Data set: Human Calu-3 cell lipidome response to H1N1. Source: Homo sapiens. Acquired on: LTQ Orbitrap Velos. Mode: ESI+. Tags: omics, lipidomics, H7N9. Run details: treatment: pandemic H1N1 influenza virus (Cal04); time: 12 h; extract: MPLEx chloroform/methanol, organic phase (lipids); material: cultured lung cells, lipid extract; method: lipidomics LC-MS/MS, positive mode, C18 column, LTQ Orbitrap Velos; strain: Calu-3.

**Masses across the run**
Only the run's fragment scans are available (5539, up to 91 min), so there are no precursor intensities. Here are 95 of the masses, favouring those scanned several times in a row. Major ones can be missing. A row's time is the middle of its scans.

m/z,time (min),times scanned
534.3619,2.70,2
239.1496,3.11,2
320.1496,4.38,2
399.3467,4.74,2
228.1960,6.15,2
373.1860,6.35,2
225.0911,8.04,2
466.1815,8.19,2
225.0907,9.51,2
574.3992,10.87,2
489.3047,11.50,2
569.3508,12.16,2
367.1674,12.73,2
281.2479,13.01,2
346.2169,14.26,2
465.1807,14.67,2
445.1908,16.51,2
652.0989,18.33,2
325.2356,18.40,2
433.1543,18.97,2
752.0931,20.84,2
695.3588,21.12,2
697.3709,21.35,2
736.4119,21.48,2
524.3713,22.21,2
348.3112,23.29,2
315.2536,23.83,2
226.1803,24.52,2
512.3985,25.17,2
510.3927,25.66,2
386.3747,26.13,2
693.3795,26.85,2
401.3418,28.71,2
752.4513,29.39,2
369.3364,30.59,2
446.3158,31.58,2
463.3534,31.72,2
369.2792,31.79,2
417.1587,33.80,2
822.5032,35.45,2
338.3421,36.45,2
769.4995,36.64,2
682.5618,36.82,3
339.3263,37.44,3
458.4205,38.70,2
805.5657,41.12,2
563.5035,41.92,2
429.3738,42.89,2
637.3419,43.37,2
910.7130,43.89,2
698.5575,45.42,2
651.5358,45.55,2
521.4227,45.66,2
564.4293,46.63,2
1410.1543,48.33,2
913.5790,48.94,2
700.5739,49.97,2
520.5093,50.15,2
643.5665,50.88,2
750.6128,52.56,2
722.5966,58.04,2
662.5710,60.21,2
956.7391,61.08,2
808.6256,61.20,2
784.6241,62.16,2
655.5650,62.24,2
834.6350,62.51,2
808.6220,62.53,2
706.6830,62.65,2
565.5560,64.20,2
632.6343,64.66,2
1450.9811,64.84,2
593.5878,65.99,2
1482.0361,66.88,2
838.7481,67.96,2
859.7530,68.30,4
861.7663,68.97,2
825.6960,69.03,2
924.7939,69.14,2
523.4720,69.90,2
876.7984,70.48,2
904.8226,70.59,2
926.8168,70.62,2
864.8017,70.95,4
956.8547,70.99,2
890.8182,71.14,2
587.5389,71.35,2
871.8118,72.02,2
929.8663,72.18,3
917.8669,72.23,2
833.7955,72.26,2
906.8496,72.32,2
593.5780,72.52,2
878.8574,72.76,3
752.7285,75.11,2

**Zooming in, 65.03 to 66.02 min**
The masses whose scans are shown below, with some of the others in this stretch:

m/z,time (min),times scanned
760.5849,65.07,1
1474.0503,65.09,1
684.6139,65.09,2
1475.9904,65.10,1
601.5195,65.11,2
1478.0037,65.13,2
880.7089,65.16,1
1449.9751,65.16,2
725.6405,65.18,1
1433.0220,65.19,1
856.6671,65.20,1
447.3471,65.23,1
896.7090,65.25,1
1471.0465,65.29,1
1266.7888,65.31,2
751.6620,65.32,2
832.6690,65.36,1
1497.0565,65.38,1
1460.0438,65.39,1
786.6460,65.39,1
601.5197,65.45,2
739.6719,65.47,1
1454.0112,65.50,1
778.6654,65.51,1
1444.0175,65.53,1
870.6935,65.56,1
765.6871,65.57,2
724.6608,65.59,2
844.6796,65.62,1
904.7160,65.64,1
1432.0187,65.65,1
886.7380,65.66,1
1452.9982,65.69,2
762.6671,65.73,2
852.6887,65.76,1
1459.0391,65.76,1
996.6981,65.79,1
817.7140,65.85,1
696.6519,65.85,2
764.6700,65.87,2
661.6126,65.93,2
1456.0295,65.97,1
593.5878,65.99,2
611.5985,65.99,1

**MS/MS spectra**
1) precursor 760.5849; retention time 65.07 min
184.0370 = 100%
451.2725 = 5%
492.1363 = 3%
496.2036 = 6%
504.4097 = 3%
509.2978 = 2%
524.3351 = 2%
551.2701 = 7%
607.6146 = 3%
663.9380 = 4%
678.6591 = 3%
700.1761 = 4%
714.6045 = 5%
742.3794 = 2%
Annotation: The ion is C42H83NO8P+. Confidence 0.92.
Annotated peaks: m/z 184.0370 C4H11NO5P+

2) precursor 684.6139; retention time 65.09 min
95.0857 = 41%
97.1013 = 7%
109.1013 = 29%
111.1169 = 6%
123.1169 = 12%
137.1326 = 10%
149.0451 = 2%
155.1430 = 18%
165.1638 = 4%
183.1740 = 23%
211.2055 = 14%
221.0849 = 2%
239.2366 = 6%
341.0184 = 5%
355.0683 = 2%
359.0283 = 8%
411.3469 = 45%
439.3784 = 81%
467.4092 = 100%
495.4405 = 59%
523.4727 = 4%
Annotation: Level 3: TG 38:0 | C41H78O6 | [M+NH4]+. Sum composition; the individual chains are not resolved.
Annotated peaks: m/z 495.4405 C31H59O4+ | m/z 467.4092 C29H55O4+ | m/z 439.3784 C27H51O4+ | m/z 411.3469 C25H47O4+ | m/z 239.2366 C16H31O+ | m/z 211.2055 C14H27O+ | m/z 183.1740 C12H23O+ | m/z 155.1430 C10H19O+ | m/z 137.1326 C10H17+ | m/z 123.1169 C9H15+ | m/z 111.1169 C8H15+ | m/z 109.1013 C8H13+ | m/z 97.1013 C7H13+ | m/z 95.0857 C7H11+

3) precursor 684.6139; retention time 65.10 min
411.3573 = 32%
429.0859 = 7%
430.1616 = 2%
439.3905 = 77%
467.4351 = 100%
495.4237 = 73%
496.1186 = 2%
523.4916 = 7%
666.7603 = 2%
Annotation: Ion formula probably C41H82NO6+. A better scan would help confirm this.

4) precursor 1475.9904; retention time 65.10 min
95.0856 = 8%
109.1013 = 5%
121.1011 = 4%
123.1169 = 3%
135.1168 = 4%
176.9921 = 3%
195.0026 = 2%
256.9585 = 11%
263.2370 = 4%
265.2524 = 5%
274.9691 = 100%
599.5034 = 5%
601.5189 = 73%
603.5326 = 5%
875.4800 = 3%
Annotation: Ion formula probably C81H146NaO17P2+. Confidence 0.71.
Annotated peaks: m/z 274.9691 C3H10NaO9P2+ | m/z 265.2524 C18H33O+ | m/z 256.9585 C3H8NaO8P2+ | m/z 109.1013 C8H13+ | m/z 95.0856 C7H11+

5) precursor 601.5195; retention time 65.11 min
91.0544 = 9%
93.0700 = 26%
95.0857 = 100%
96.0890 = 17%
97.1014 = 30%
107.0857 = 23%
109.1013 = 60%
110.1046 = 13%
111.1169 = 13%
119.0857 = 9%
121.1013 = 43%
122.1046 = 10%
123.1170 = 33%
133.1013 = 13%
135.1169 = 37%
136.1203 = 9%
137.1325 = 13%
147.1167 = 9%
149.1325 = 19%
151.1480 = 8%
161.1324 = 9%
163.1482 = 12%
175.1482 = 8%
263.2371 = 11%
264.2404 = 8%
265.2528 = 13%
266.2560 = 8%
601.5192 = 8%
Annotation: Ion C39H69O4+, likely [M+H-H2O]+ of C39H70O5; structure open. Confidence 0.81.
Annotated peaks: m/z 601.5192 C39H69O4+ (precursor) | m/z 265.2528 C18H33O+ | m/z 263.2371 C18H31O+ | m/z 175.1482 C13H19+ | m/z 163.1482 C12H19+ | m/z 161.1324 C12H17+ | m/z 151.1480 C11H19+ | m/z 149.1325 C11H17+ | m/z 147.1167 C11H15+ | m/z 137.1325 C10H17+ | m/z 135.1169 C10H15+ | m/z 133.1013 C10H13+ | m/z 123.1170 C9H15+ | m/z 121.1013 C9H13+ | m/z 119.0857 C9H11+ | m/z 111.1169 C8H15+ | m/z 109.1013 C8H13+ | m/z 107.0857 C8H11+ | m/z 97.1014 C7H13+ | m/z 95.0857 C7H11+ | m/z 93.0700 C7H9+ | m/z 91.0544 C7H7+

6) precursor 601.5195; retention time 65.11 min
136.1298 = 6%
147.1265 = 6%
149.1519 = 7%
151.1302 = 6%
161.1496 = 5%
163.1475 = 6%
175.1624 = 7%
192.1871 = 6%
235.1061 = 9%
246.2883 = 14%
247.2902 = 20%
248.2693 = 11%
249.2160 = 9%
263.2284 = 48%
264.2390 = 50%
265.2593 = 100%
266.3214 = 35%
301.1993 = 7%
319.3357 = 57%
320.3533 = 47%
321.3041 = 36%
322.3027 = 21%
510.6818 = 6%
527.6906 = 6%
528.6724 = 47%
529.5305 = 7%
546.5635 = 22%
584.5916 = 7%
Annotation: Ion formula probably C39H69O4+. A better scan would help confirm this. Some main peaks are unassigned, so the spectrum may be mixed.

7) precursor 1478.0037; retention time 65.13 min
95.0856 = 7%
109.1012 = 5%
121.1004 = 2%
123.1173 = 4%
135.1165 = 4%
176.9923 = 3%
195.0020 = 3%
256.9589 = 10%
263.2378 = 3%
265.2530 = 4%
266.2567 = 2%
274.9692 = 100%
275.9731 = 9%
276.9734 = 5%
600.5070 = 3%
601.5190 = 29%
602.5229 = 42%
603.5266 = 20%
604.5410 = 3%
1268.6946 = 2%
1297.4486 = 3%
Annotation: Tentatively the lipid CL 72:5 (C81H148O17P2, [M+Na]+). Confidence 0.55.
Annotated peaks: m/z 274.9692 C3H10NaO9P2+ | m/z 265.2530 C18H33O+ | m/z 256.9589 C3H8NaO8P2+ | m/z 109.1012 C8H13+ | m/z 95.0856 C7H11+

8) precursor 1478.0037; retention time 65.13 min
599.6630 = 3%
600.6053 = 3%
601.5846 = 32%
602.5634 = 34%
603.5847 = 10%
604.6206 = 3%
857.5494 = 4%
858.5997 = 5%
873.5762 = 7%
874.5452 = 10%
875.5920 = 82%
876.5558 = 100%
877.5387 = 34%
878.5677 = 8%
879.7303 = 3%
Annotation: Ion formula probably C81H148NaO17P2+. A better scan would help confirm this. Some main peaks are unassigned, so the spectrum may be mixed.

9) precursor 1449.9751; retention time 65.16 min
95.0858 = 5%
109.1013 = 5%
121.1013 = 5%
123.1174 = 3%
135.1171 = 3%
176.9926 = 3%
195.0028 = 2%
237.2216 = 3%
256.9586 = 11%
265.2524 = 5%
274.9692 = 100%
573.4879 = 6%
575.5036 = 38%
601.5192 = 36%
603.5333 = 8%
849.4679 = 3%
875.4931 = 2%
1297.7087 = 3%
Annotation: Ion formula probably C79H144NaO17P2+. Confidence 0.64.
Annotated peaks: m/z 274.9692 C3H10NaO9P2+ | m/z 265.2524 C18H33O+ | m/z 256.9586 C3H8NaO8P2+ | m/z 121.1013 C9H13+ | m/z 109.1013 C8H13+ | m/z 95.0858 C7H11+

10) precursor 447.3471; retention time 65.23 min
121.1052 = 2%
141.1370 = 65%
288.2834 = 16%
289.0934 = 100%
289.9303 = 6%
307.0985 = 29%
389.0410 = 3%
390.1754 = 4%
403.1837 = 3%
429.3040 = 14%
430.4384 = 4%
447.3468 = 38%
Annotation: Ion formula probably C28H47O4+. A better scan would help confirm this. Some main peaks are unassigned, so the spectrum may be mixed.

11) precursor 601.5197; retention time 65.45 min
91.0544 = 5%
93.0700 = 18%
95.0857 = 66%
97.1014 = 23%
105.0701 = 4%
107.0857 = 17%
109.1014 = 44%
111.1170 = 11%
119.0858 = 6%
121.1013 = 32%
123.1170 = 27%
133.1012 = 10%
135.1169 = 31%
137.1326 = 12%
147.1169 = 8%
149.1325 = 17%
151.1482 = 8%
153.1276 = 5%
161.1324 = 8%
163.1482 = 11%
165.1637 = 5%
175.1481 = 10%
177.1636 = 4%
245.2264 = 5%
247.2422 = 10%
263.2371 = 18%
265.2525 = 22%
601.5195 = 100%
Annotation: Ion formula probably C39H69O4+. Confidence 0.85.
Annotated peaks: m/z 601.5195 C39H69O4+ (precursor) | m/z 265.2525 C18H33O+ | m/z 263.2371 C18H31O+ | m/z 247.2422 C18H31+ | m/z 245.2264 C18H29+ | m/z 177.1636 C13H21+ | m/z 175.1481 C13H19+ | m/z 165.1637 C12H21+ | m/z 163.1482 C12H19+ | m/z 161.1324 C12H17+ | m/z 153.1276 C10H17O+ | m/z 151.1482 C11H19+ | m/z 149.1325 C11H17+ | m/z 147.1169 C11H15+ | m/z 137.1326 C10H17+ | m/z 135.1169 C10H15+ | m/z 133.1012 C10H13+ | m/z 123.1170 C9H15+ | m/z 121.1013 C9H13+ | m/z 119.0858 C9H11+ | m/z 111.1170 C8H15+ | m/z 109.1014 C8H13+ | m/z 107.0857 C8H11+ | m/z 105.0701 C8H9+ | m/z 97.1014 C7H13+ | m/z 95.0857 C7H11+ | m/z 93.0700 C7H9+ | m/z 91.0544 C7H7+

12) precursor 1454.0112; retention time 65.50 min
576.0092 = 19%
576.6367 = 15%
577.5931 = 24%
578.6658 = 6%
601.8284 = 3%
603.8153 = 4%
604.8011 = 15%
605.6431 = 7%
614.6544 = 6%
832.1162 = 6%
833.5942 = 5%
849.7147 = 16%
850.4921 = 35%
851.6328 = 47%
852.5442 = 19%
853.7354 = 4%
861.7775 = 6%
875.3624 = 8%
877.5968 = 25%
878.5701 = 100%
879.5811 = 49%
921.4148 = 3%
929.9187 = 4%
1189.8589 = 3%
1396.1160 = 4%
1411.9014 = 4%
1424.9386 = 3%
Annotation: Ion formula probably C81H147O17P2+. This ion alone may not settle the call. Some main peaks are unassigned, so the spectrum may be mixed.

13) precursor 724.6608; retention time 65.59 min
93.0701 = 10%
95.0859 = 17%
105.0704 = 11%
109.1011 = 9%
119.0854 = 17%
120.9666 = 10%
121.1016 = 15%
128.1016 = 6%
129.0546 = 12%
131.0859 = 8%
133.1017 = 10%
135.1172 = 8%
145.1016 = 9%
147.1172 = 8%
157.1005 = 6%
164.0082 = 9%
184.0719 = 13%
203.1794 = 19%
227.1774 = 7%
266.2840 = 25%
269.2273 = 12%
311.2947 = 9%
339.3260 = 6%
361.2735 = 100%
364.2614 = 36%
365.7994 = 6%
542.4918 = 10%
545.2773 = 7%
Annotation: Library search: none. No formula scored well. By mass alone: 157.1005 C12H13+, 147.1172 C11H15+, 145.1016 C11H13+, 135.1172 C10H15+, 133.1017 C10H13+, 131.0859 C10H11+, 121.1016 C9H13+, 119.0854 C9H11+, 109.1011 C8H13+, 105.0704 C8H9+, 95.0859 C7H11+, 93.0701 C7H9+.

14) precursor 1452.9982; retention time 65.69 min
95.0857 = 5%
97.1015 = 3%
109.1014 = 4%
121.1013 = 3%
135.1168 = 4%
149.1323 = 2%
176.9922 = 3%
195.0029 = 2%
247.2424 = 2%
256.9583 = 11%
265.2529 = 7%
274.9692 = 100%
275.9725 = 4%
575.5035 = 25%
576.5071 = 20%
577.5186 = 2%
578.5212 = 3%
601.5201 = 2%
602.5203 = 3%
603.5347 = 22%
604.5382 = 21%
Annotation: Ion formula probably C79H146NaO17P2+. What was isolated is the M+1 isotope of that ion. Confidence 0.72.

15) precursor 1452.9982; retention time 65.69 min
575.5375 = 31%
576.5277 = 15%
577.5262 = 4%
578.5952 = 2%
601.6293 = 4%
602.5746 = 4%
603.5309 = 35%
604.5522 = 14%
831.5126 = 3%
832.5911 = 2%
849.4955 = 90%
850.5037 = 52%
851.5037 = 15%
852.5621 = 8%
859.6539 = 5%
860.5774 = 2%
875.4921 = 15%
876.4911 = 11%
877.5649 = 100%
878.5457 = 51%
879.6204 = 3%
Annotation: Ion formula probably C79H146NaO17P2+. What was isolated is the M+1 isotope of that ion.

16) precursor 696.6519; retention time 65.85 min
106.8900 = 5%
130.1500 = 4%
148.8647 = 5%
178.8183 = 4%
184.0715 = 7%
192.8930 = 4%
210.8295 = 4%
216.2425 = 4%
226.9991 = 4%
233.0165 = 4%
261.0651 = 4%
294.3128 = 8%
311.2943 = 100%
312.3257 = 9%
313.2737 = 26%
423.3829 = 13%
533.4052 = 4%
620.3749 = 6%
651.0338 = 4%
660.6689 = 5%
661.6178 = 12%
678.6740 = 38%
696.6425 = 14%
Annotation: DG 16:0_24:1, C43H82O5, [M+NH4]+; diacylglycerol by its class-specific fragments. Double-bond positions are not determined.
Annotated peaks: m/z 696.6425 C43H86NO5+ (precursor) | m/z 423.3829 C27H51O3+ | m/z 313.2737 C19H37O3+ | m/z 312.3257 C20H42NO+ | m/z 311.2943 C20H39O2+

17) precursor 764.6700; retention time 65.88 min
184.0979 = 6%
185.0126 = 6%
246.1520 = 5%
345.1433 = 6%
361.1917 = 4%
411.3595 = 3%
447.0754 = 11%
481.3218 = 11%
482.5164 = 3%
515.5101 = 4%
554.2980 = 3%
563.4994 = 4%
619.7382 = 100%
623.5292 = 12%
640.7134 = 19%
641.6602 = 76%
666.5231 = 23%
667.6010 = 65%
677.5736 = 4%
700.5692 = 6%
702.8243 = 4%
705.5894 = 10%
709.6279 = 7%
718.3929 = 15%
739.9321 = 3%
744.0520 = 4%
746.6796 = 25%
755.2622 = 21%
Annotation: Ion formula probably C47H88NO6+. What was isolated is the M+2 isotope of that ion.

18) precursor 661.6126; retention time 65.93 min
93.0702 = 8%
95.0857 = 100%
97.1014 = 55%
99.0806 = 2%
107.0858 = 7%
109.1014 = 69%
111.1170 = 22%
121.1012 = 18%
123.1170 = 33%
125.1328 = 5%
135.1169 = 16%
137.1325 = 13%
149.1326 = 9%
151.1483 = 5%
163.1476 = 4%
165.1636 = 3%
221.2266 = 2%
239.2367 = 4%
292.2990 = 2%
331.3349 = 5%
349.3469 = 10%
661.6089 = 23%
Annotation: Ion formula probably C43H81O4+. Confidence 0.56.
Annotated peaks: m/z 661.6089 C43H81O4+ (precursor) | m/z 349.3469 C24H45O+ | m/z 331.3349 C24H43+ | m/z 239.2367 C16H31O+ | m/z 151.1483 C11H19+ | m/z 149.1326 C11H17+ | m/z 137.1325 C10H17+ | m/z 135.1169 C10H15+ | m/z 125.1328 C9H17+ | m/z 123.1170 C9H15+ | m/z 121.1012 C9H13+ | m/z 111.1170 C8H15+ | m/z 109.1014 C8H13+ | m/z 107.0858 C8H11+ | m/z 97.1014 C7H13+ | m/z 95.0857 C7H11+ | m/z 93.0702 C7H9+

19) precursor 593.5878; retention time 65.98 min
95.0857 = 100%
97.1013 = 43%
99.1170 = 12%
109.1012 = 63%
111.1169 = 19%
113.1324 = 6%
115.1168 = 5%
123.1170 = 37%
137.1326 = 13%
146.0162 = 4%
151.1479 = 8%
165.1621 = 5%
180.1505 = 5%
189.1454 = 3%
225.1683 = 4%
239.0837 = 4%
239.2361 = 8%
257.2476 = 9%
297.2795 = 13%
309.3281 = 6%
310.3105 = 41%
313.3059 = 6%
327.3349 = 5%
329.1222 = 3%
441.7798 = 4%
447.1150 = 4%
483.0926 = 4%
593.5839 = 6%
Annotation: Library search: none. Candidate ion formulas, none certain: C39H77O3+, score 0.75. If right, neutral C39H76O3, [M+H]+. If C39H77O3+: fragment formulas: 297.2795 C19H37O2+, 257.2476 C16H33O2+, 239.2361 C16H31O+, 151.1479 C11H19+, 137.1326 C10H17+, 123.1170 C9H15+, 113.1324 C8H17+, 111.1169 C8H15+, 109.1012 C8H13+, 99.1170 C7H15+, 97.1013 C7H13+, 95.0857 C7H11+.

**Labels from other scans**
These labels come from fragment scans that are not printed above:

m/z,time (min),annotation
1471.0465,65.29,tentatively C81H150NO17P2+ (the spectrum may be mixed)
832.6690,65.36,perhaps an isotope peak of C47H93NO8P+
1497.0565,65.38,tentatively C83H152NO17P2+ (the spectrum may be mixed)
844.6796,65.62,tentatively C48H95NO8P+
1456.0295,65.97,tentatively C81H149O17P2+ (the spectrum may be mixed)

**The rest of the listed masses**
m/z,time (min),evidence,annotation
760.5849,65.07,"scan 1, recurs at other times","C42H83NO8P+ (perhaps background, or a peak's tail)"
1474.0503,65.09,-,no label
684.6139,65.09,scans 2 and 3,"TG 38:0, C41H78O6 [M+NH4]+"
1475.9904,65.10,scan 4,tentatively C81H146NaO17P2+
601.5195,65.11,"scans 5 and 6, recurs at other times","probably C39H70O5 [M+H-H2O]+ (perhaps background, or a peak's tail)"
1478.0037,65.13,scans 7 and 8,"tentatively CL 72:5, C81H148O17P2 [M+Na]+"
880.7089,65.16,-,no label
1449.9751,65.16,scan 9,tentatively C79H144NaO17P2+
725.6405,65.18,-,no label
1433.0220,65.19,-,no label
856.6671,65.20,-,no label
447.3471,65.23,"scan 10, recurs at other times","tentatively C28H47O4+ (the spectrum may be mixed) (perhaps background, or a peak's tail)"
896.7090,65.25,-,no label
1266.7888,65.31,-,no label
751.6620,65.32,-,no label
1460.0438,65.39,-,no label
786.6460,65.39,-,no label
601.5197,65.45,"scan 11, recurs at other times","tentatively C39H69O4+ (perhaps background, or a peak's tail)"
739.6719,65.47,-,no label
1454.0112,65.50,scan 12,tentatively C81H147O17P2+ (the spectrum may be mixed)
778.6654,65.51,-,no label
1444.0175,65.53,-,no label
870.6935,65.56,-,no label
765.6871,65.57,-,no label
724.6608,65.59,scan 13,no label
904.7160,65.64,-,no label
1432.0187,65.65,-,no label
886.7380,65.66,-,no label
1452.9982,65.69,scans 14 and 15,perhaps an isotope peak of C79H146NaO17P2+
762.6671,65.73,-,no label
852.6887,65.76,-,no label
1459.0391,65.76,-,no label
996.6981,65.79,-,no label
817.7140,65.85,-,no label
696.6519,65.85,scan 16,"DG 16:0_24:1, C43H82O5 [M+NH4]+"
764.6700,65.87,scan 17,perhaps an isotope peak of C47H88NO6+
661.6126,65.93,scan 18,tentatively C43H81O4+
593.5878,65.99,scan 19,no label
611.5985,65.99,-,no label